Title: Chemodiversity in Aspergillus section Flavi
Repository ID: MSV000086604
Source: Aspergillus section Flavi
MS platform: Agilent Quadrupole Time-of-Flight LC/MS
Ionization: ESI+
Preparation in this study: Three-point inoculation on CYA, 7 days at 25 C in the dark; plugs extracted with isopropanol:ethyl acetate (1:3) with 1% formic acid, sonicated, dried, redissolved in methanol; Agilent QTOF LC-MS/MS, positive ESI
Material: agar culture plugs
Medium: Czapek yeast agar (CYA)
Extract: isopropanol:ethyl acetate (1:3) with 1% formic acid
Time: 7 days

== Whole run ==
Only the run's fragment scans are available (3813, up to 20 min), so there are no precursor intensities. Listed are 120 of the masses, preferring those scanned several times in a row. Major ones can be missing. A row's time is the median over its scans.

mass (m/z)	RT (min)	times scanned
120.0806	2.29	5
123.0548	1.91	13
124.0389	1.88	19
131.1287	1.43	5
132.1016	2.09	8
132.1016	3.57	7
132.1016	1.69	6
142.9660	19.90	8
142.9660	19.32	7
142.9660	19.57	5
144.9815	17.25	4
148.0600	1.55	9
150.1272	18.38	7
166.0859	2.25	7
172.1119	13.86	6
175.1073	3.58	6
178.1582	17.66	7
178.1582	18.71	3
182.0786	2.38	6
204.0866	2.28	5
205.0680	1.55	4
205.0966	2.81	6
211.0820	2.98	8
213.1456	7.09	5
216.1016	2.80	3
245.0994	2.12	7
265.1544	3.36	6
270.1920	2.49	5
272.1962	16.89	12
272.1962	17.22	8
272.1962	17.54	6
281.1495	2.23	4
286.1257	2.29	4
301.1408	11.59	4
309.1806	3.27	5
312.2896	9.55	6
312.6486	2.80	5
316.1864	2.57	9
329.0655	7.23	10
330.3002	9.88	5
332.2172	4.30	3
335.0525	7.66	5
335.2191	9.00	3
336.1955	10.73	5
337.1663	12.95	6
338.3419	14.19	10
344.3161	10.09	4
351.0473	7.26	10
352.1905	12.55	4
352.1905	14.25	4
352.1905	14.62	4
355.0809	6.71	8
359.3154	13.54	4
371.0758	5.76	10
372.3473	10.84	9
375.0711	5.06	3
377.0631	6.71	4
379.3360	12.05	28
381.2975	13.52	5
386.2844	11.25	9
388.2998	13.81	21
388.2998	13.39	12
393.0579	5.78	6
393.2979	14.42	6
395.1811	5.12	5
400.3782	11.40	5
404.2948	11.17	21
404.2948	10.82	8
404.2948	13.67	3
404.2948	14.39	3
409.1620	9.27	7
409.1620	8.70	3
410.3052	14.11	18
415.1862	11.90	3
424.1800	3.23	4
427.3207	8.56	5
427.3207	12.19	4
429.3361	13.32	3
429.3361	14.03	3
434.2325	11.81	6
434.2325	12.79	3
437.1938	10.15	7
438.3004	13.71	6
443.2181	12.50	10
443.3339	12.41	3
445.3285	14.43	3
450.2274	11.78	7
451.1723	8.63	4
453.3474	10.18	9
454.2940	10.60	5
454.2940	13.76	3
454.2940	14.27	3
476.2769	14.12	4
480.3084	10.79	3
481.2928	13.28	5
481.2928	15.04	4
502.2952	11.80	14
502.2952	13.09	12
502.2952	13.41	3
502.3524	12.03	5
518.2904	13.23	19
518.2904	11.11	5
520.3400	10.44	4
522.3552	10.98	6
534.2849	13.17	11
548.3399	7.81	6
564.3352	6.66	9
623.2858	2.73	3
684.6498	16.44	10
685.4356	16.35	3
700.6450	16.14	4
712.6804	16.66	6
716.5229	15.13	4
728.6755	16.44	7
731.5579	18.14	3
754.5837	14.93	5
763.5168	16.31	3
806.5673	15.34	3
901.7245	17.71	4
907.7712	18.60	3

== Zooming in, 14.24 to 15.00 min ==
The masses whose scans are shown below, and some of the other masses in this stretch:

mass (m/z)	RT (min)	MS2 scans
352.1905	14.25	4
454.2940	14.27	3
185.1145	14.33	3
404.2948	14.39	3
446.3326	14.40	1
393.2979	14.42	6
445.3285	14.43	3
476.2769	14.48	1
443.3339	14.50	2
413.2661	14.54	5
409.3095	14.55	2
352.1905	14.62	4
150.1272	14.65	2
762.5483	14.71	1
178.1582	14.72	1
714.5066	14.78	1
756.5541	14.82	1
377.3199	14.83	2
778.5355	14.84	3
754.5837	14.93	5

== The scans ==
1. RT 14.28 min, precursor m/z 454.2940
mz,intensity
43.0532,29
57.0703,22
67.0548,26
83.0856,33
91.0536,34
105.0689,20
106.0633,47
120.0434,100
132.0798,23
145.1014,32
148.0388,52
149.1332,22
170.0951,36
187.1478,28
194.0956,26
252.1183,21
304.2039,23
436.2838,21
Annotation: Tentative composition C28H40NO4+.
Structure candidates, most likely first: 0.07 CC(C)(O)C1CC(O)C2(CO)C(CCC3(C)C2CCC2Cc4c([nH]c5ccccc45)C23C)O1 as [M+H]+; 0.03 Androstenediol-3-acetate-17-benzoate, CC(=O)OC1CCC2(C)C(=CCC3C2CCC2(C)C(OC(=O)c4ccccc4)CCC32)C1 as [M+NH4]+; 0.90 other
Peaks: m/z 436.2838 C28H38NO3+ (loss of H2O); m/z 304.2039 C22H26N+; m/z 194.0956 C14H12N+; m/z 187.1478 C14H19+; m/z 170.0951 C12H12N+; m/z 149.1332 C11H17+; m/z 148.0388 C8H6NO2+; m/z 145.1014 C11H13+; m/z 132.0798 C9H10N+; m/z 120.0434 C7H6NO+; m/z 105.0689 C8H9+; m/z 91.0536 C7H7+; m/z 83.0856 C6H11+; m/z 67.0548 C5H7+; m/z 57.0703 C4H9+; m/z 43.0532 C3H7+

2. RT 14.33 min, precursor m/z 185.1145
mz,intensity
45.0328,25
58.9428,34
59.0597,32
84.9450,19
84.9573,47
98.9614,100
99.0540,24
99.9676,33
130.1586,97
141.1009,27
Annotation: Reads as inorganic or metal-containing ion. This scan alone may not settle the call.

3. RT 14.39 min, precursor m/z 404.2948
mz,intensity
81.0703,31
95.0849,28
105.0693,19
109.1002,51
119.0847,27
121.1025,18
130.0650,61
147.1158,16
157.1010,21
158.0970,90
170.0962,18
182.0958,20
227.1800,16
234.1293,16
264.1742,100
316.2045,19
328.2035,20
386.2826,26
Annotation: Likely formula C28H37NO ([M+H]+, ion C28H38NO+). This scan alone may not settle the call.
Structure candidates for C28H37NO [M+H]+, most likely first: 0.11 C=C(C)C1=C(c2c[nH]c3ccccc23)C2C(C)CCC3(C)C(C)CCC(O)C23CC1; 0.03 CC1CCC2(C)C(C)CCC(O)C23CCC2=C(c4c[nH]c5cccc(c45)C2(C)C)C13; 0.86 other
Peaks: m/z 386.2826 C28H36N+ (loss of H2O); m/z 316.2045 C23H26N+ (loss of C5H12O); m/z 264.1742 C19H22N+; m/z 227.1800 C17H23+; m/z 182.0958 C13H12N+; m/z 170.0962 C12H12N+; m/z 158.0970 C11H12N+; m/z 157.1010 C12H13+; m/z 147.1158 C11H15+; m/z 130.0650 C9H8N+; m/z 119.0847 C9H11+; m/z 109.1002 C8H13+; m/z 105.0693 C8H9+; m/z 95.0849 C7H11+; m/z 81.0703 C6H9+

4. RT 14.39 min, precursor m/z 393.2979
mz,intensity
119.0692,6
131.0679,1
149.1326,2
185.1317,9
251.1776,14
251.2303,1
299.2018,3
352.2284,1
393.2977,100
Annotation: Tentative composition C24H41O4+. This scan alone may not settle the call.

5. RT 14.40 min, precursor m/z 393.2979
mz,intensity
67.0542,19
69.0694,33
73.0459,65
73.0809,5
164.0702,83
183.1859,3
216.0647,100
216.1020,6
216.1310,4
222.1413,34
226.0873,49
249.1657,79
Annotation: Tentative composition C24H41O4+. This scan alone may not settle the call. Some main peaks are unassigned, so the spectrum may be mixed.

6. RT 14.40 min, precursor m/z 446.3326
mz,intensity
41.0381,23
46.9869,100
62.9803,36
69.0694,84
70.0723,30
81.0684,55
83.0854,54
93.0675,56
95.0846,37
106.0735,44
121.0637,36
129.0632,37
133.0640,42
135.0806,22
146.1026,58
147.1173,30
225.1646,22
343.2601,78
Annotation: Tentative composition C28H45O4+. The selected precursor is its M+1 isotope peak.

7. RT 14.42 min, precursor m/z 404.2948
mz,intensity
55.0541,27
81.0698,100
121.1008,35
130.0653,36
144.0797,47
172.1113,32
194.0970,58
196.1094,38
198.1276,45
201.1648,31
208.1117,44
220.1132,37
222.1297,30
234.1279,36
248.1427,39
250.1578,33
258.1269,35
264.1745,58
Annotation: Likely formula C28H37NO ([M+H]+, ion C28H38NO+). This scan alone may not settle the call.
Structure candidates for C28H37NO [M+H]+, most likely first: 0.11 C=C(C)C1=C(c2c[nH]c3ccccc23)C2C(C)CCC3(C)C(C)CCC(O)C23CC1; 0.03 CC1CCC2(C)C(C)CCC(O)C23CCC2=C(c4c[nH]c5cccc(c45)C2(C)C)C13; 0.86 other
Peaks: m/z 264.1745 C19H22N+; m/z 250.1578 C18H20N+; m/z 248.1427 C18H18N+; m/z 234.1279 C17H16N+; m/z 220.1132 C16H14N+; m/z 208.1117 C15H14N+; m/z 201.1648 C15H21+; m/z 198.1276 C14H16N+; m/z 194.0970 C14H12N+; m/z 172.1113 C12H14N+; m/z 144.0797 C10H10N+; m/z 130.0653 C9H8N+; m/z 121.1008 C9H13+; m/z 81.0698 C6H9+; m/z 55.0541 C4H7+

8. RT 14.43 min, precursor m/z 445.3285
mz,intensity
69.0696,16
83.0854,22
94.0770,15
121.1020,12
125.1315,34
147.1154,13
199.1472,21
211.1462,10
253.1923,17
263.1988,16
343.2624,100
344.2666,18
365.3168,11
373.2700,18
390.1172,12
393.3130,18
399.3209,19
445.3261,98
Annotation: Likely formula C28H44O4 ([M+H]+, ion C28H45O4+).
Structure candidates for C28H44O4 [M+H]+, most likely first: 0.38 CC(C)C(C)C=CC(C)C1CCC2C3=CC(O)C45CC(O)CCC4(C)C3(CCC21C)OO5; 0.09 CC(C)C(C)C=CC(C)C1CCC2C1(C)CCC13OC21C(O)C1OC12CC(O)CCC23C; 0.05 CC1(C2CCC3C4CC=C5CC(OC6CCCCO6)CCC5(C)C4CCC32C)OCCO1; 0.48 other
Peaks: m/z 445.3261 precursor; m/z 373.2700 C24H37O3+ (loss of C4H8O); m/z 365.3168 C27H41+ (loss of CH4O4); m/z 343.2624 C23H35O2+; m/z 263.1988 C17H27O2+; m/z 211.1462 C16H19+; m/z 199.1472 C15H19+; m/z 147.1154 C11H15+; m/z 125.1315 C9H17+; m/z 121.1020 C9H13+; m/z 83.0854 C6H11+; m/z 69.0696 C5H9+

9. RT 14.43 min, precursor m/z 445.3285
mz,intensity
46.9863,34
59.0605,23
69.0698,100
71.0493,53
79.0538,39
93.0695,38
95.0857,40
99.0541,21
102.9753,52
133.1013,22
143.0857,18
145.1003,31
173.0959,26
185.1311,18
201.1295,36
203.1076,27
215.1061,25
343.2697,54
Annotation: Tentative composition C28H45O4+. This scan alone may not settle the call.
Structure candidates for C28H44O4 [M+H]+, most likely first: 0.12 CC(C)C(C)C=CC(C)C1CCC2C3=CC(O)C45CC(O)CCC4(C)C3(CCC21C)OO5; 0.06 5,9-Epidioxy-3-hydroxyergost-7-en-6-one, CC(C)C(C)CCC(C)C1CCC2C3=CC(=O)C45CC(O)CCC4(C)C3(CCC21C)OO5; 0.82 other
Peaks: m/z 215.1061 C14H15O2+; m/z 203.1076 C13H15O2+; m/z 185.1311 C14H17+; m/z 173.0959 C12H13O+; m/z 145.1003 C11H13+; m/z 143.0857 C11H11+; m/z 133.1013 C10H13+; m/z 95.0857 C7H11+; m/z 93.0695 C7H9+; m/z 79.0538 C6H7+; m/z 71.0493 C4H7O+; m/z 69.0698 C5H9+

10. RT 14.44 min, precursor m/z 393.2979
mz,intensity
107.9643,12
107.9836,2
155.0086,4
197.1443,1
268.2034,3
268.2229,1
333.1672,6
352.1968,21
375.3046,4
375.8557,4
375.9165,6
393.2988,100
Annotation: Tentative composition C24H41O4+. This scan alone may not settle the call.

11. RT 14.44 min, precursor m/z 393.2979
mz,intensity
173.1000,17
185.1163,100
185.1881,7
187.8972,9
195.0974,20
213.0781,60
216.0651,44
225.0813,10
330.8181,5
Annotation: Tentative composition C24H41O4+. This scan alone may not settle the call. Some main peaks are unassigned, so the spectrum may be mixed.

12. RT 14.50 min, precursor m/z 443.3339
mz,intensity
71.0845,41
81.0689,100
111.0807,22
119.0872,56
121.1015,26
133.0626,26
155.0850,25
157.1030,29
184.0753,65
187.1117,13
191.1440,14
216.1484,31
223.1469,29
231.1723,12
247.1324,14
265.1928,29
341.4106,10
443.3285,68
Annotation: Fragments with one fitting formula: 155.0850 C12H11+, 121.1015 C9H13+, 71.0845 C5H11+.

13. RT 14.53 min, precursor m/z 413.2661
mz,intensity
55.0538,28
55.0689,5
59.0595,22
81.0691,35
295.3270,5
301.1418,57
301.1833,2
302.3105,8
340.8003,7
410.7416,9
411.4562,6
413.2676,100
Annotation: Tentatively Diisooctyl phthalate, CC(C)CCCCCOC(=O)c1ccccc1C(=O)OCCCCCC(C)C or a related isomer (C24H38O4, [M+Na]+). Likely class: Benzene and substituted derivatives.
Peaks: m/z 413.2676 precursor; m/z 301.1418 C16H22NaO4+; m/z 81.0691 C6H9+; m/z 55.0538 C4H7+

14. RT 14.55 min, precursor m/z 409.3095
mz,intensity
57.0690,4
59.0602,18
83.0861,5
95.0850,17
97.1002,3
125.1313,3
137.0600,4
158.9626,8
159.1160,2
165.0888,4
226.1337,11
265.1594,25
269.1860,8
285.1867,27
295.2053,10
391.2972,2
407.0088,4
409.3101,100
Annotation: Tentative composition C28H41O2+.
Structure candidates for C28H40O2 [M+H]+, most likely first: 0.05 ganodesterone, CC(C)C(C)C=CC(C)C1CCC2C3=CC(=O)C4=CC(=O)CCC4(C)C3CCC21C; 0.04 CC(C)C(C)C=CC(C)C1CCC2C3C=CC4=CC(=O)C5OC5C4(C)C3CCC12C; 0.03 3-hydroxyl-(22E, 24R)-ergosta-5,8,14,22-tetraen-7-one, CC(C)C(C)C=CC(C)C1CC=C2C3=C(CCC21C)C1(C)CCC(O)CC1=CC3=O; 0.88 other
Peaks: m/z 409.3101 precursor; m/z 391.2972 C28H39O+ (loss of H2O); m/z 295.2053 C21H27O+; m/z 265.1594 C19H21O+; m/z 159.1160 C12H15+; m/z 137.0600 C8H9O2+; m/z 125.1313 C9H17+; m/z 97.1002 C7H13+; m/z 95.0850 C7H11+; m/z 83.0861 C6H11+; m/z 57.0690 C4H9+

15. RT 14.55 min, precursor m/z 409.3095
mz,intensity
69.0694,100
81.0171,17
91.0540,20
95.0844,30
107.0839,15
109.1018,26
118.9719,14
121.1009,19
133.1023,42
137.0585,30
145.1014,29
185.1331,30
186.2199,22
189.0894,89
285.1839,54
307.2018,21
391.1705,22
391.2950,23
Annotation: Tentative composition C28H41O2+.
Peaks: m/z 285.1839 C19H25O2+; m/z 189.0894 C12H13O2+; m/z 185.1331 C14H17+; m/z 145.1014 C11H13+; m/z 137.0585 C8H9O2+; m/z 121.1009 C9H13+; m/z 109.1018 C8H13+; m/z 95.0844 C7H11+; m/z 91.0540 C7H7+; m/z 69.0694 C5H9+

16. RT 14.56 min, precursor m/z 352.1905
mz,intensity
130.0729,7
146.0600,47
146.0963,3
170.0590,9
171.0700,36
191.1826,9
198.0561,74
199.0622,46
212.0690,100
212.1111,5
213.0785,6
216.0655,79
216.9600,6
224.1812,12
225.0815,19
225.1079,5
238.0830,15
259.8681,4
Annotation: Ion formula C22H26NO3+; adduct and structure open. This scan alone may not settle the call.
Peaks: m/z 216.0655 C12H10NO3+; m/z 212.0690 C13H10NO2+; m/z 198.0561 C12H8NO2+; m/z 170.0590 C11H8NO+; m/z 146.0600 C9H8NO+

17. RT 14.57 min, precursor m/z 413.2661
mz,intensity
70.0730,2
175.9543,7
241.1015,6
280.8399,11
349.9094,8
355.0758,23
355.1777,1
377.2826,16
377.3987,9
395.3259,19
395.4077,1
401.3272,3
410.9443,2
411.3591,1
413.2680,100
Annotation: Ion formula C24H38NaO4+; adduct and structure open. This scan alone may not settle the call.

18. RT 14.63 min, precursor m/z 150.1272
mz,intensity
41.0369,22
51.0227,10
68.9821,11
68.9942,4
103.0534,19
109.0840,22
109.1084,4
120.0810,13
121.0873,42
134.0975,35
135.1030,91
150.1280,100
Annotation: Ion formula C10H16N+; adduct and structure open. This scan alone may not settle the call.
Peaks: m/z 150.1280 precursor; m/z 120.0810 C8H10N+ (loss of C2H6); m/z 51.0227 C4H3+ (loss of C6H13N)

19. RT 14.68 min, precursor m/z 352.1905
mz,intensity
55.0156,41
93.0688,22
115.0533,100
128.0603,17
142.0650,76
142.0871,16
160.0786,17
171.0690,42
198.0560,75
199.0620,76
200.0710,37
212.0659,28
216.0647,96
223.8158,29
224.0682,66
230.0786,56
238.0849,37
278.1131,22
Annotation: Ion formula C22H26NO3+; adduct and structure open. This scan alone may not settle the call.
Peaks: m/z 238.0849 C15H12NO2+; m/z 216.0647 C12H10NO3+; m/z 200.0710 C12H10NO2+; m/z 198.0560 C12H8NO2+; m/z 142.0871 C7H12NO2+; m/z 142.0650 C10H8N+; m/z 115.0533 C9H7+; m/z 93.0688 C7H9+

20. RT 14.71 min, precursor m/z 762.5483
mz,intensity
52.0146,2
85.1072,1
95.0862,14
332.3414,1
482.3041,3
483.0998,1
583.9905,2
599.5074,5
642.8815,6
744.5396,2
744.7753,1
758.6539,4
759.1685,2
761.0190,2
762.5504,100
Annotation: Tentative composition C42H77NNaO9+. Another ion of the same compound would help confirm this.
Peaks: m/z 762.5504 precursor; m/z 744.5396 C42H75NNaO8+ (loss of H2O); m/z 482.3041 C24H45NNaO7+; m/z 95.0862 C7H11+; m/z 52.0146 CH3NNa+

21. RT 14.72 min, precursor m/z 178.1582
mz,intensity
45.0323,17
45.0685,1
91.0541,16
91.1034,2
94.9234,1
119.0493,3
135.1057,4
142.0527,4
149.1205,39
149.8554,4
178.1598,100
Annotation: Likely formula C12H19N ([M+H]+, ion C12H20N+).
Structure candidates for C12H19N [M+H]+, most likely first: 0.20 4-methyl-2,6-dipropylpyridine, CCCc1cc(C)cc(CCC)n1; 0.04 2-butan-2-yl-6-propylpyridine, CCCc1cccc(C(C)CC)n1; 0.76 other
Peaks: m/z 178.1598 precursor; m/z 91.0541 C7H7+ (loss of C5H13N)

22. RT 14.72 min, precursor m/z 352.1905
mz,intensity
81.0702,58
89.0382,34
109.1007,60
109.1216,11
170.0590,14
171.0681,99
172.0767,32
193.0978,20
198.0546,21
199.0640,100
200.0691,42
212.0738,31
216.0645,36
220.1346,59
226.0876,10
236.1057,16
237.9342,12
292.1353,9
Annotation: Ion formula C22H26NO3+; adduct and structure open. This scan alone may not settle the call.
Peaks: m/z 236.1057 C16H14NO+; m/z 226.0876 C14H12NO2+; m/z 216.0645 C12H10NO3+; m/z 198.0546 C12H8NO2+; m/z 172.0767 C11H10NO+; m/z 170.0590 C11H8NO+; m/z 109.1007 C8H13+; m/z 89.0382 C7H5+; m/z 81.0702 C6H9+

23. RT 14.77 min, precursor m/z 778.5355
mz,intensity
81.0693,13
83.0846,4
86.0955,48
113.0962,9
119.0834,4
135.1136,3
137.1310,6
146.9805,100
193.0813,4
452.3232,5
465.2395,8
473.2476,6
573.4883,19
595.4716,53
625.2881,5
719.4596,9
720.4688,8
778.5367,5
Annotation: Likely formula C42H78NO8P ([M+Na]+, ion C42H78NNaO8P+). Likely class: Glycerophospholipids.
Peaks: m/z 778.5367 precursor; m/z 719.4596 C39H69NaO8P+ (loss of C3H9N); m/z 465.2395 C23H39NaO6P+; m/z 146.9805 C2H5NaO4P+; m/z 113.0962 C7H13O+; m/z 86.0955 C5H12N+; m/z 83.0846 C6H11+; m/z 81.0693 C6H9+

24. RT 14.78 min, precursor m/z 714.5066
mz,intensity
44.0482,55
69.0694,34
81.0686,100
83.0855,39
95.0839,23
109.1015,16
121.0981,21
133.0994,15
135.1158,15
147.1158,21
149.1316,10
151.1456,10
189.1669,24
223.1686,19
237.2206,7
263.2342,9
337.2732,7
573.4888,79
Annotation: PE 34:3, C39H72NO8P, [M+H]+; phosphatidylethanolamine by its class-specific fragments. Sum composition; the individual chains are not resolved.
Peaks: m/z 573.4888 C37H65O4+; m/z 337.2732 C21H37O3+; m/z 263.2342 C18H31O+; m/z 237.2206 C16H29O+; m/z 223.1686 C14H23O2+; m/z 149.1316 C11H17+; m/z 147.1158 C11H15+; m/z 135.1158 C10H15+; m/z 109.1015 C8H13+; m/z 83.0855 C6H11+; m/z 81.0686 C6H9+; m/z 69.0694 C5H9+; m/z 44.0482 C2H6N+

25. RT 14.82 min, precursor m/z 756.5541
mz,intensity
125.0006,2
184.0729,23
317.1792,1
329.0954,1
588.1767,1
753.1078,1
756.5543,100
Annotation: Appears at about the same time as scan 23, and the two masses fit one molecule, C42H78NO8P, as [M+Na]+ there and [M+H]+ here. Fragments are those of a phosphatidylcholine. Mass fits PC 34:3, C42H78NO8P, as [M+H]+.
Peaks: m/z 756.5543 precursor; m/z 184.0729 C5H15NO4P+; m/z 125.0006 C2H6O4P+

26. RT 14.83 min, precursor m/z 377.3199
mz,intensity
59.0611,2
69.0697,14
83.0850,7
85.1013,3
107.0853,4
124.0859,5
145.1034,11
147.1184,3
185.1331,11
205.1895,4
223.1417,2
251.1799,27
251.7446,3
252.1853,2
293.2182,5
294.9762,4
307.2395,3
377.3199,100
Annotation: Ion formula C28H41+; adduct and structure open. This scan alone may not settle the call.
Peaks: m/z 377.3199 precursor; m/z 307.2395 C23H31+ (loss of C5H10); m/z 251.1799 C19H23+; m/z 185.1331 C14H17+; m/z 107.0853 C8H11+; m/z 85.1013 C6H13+; m/z 83.0850 C6H11+; m/z 69.0697 C5H9+

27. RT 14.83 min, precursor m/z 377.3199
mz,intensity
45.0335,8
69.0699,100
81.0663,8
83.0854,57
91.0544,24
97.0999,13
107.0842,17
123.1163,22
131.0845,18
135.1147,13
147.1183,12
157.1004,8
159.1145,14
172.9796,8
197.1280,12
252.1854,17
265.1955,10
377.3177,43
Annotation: Tentative composition C28H41+.
Peaks: m/z 377.3177 precursor; m/z 265.1955 C20H25+; m/z 157.1004 C12H13+; m/z 131.0845 C10H11+; m/z 123.1163 C9H15+; m/z 107.0842 C8H11+; m/z 97.0999 C7H13+; m/z 91.0544 C7H7+; m/z 83.0854 C6H11+; m/z 69.0699 C5H9+

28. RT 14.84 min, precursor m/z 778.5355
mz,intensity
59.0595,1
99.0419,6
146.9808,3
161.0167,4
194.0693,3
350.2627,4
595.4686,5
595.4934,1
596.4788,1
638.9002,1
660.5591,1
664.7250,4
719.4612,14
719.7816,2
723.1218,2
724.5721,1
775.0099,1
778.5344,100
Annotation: Comes out with scan 25, and together they fit one molecule, C42H78NO8P, as [M+H]+ there and [M+Na]+ here. So this ion is probably C42H78NNaO8P+.
Peaks: m/z 778.5344 precursor; m/z 719.4612 C39H69NaO8P+ (loss of C3H9N); m/z 660.5591 C41H74NO5+; m/z 146.9808 C2H5NaO4P+; m/z 99.0419 C3H8NaO2+

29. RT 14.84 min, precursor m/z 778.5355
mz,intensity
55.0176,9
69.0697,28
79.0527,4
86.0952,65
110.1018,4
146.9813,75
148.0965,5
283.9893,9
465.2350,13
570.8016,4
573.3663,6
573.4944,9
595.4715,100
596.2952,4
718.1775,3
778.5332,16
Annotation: Comes out with scan 25, and the two masses fit one molecule, C42H78NO8P, as [M+H]+ there and [M+Na]+ here. Probably PC 34:3, C42H78NO8P, as [M+Na]+.
Peaks: m/z 778.5332 precursor; m/z 573.3663 C32H55NaO5P+; m/z 465.2350 C23H39NaO6P+; m/z 148.0965 C6H14NO3+; m/z 146.9813 C2H5NaO4P+; m/z 86.0952 C5H12N+; m/z 69.0697 C5H9+; m/z 55.0176 C3H3O+

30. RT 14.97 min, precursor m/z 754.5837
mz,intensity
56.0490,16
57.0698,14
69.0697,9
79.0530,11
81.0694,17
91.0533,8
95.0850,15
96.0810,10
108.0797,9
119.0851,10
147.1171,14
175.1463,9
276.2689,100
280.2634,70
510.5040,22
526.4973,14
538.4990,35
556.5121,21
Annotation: Likely formula C43H79NO9 ([M+H]+, ion C43H80NO9+).
Peaks: m/z 526.4973 C36H64NO+; m/z 510.5040 C36H64N+; m/z 280.2634 C18H34NO+; m/z 276.2689 C19H34N+; m/z 175.1463 C13H19+; m/z 147.1171 C11H15+; m/z 119.0851 C9H11+; m/z 108.0797 C7H10N+; m/z 96.0810 C6H10N+; m/z 95.0850 C7H11+; m/z 91.0533 C7H7+; m/z 81.0694 C6H9+; m/z 79.0530 C6H7+; m/z 69.0697 C5H9+; m/z 57.0698 C4H9+; m/z 56.0490 C3H6N+

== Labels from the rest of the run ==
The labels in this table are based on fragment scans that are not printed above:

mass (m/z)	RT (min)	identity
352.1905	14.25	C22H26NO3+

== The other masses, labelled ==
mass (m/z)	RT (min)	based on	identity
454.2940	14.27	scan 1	tentatively C28H40NO4+
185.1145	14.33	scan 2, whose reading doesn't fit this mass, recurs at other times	unknown (perhaps background, or a peak's tail)
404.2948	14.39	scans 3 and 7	probably C28H37NO [M+H]+
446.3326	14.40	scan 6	perhaps an isotope peak of C28H45O4+
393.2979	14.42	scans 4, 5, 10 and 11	tentatively C24H41O4+
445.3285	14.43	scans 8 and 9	probably C28H44O4 [M+H]+
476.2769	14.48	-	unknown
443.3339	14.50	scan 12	unknown
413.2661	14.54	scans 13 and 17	tentatively Diisooctyl phthalate or an isomer, C24H38O4 [M+Na]+, usually a lab contaminant
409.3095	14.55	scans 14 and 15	tentatively C28H41O2+
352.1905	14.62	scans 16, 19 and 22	probably C22H26NO3+
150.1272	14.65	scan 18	probably C10H16N+
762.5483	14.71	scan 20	tentatively C42H77NNaO9+
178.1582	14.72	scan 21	probably C12H19N [M+H]+
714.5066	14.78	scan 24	PE 34:3, C39H72NO8P [M+H]+
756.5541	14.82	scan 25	PC 34:3, C42H78NO8P [M+H]+
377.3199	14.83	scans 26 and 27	probably C28H41+
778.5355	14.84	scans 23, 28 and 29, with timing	probably [M+Na]+ of the molecule that gives 756.5541 (PC 34:3)
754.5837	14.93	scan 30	probably C43H79NO9 [M+H]+

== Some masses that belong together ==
- At 14.82 min, 2 masses probably come from one molecule, PC 34:3 (C42H78NO8P): 756.5541 [M+H]+ and 778.5355 [M+Na]+.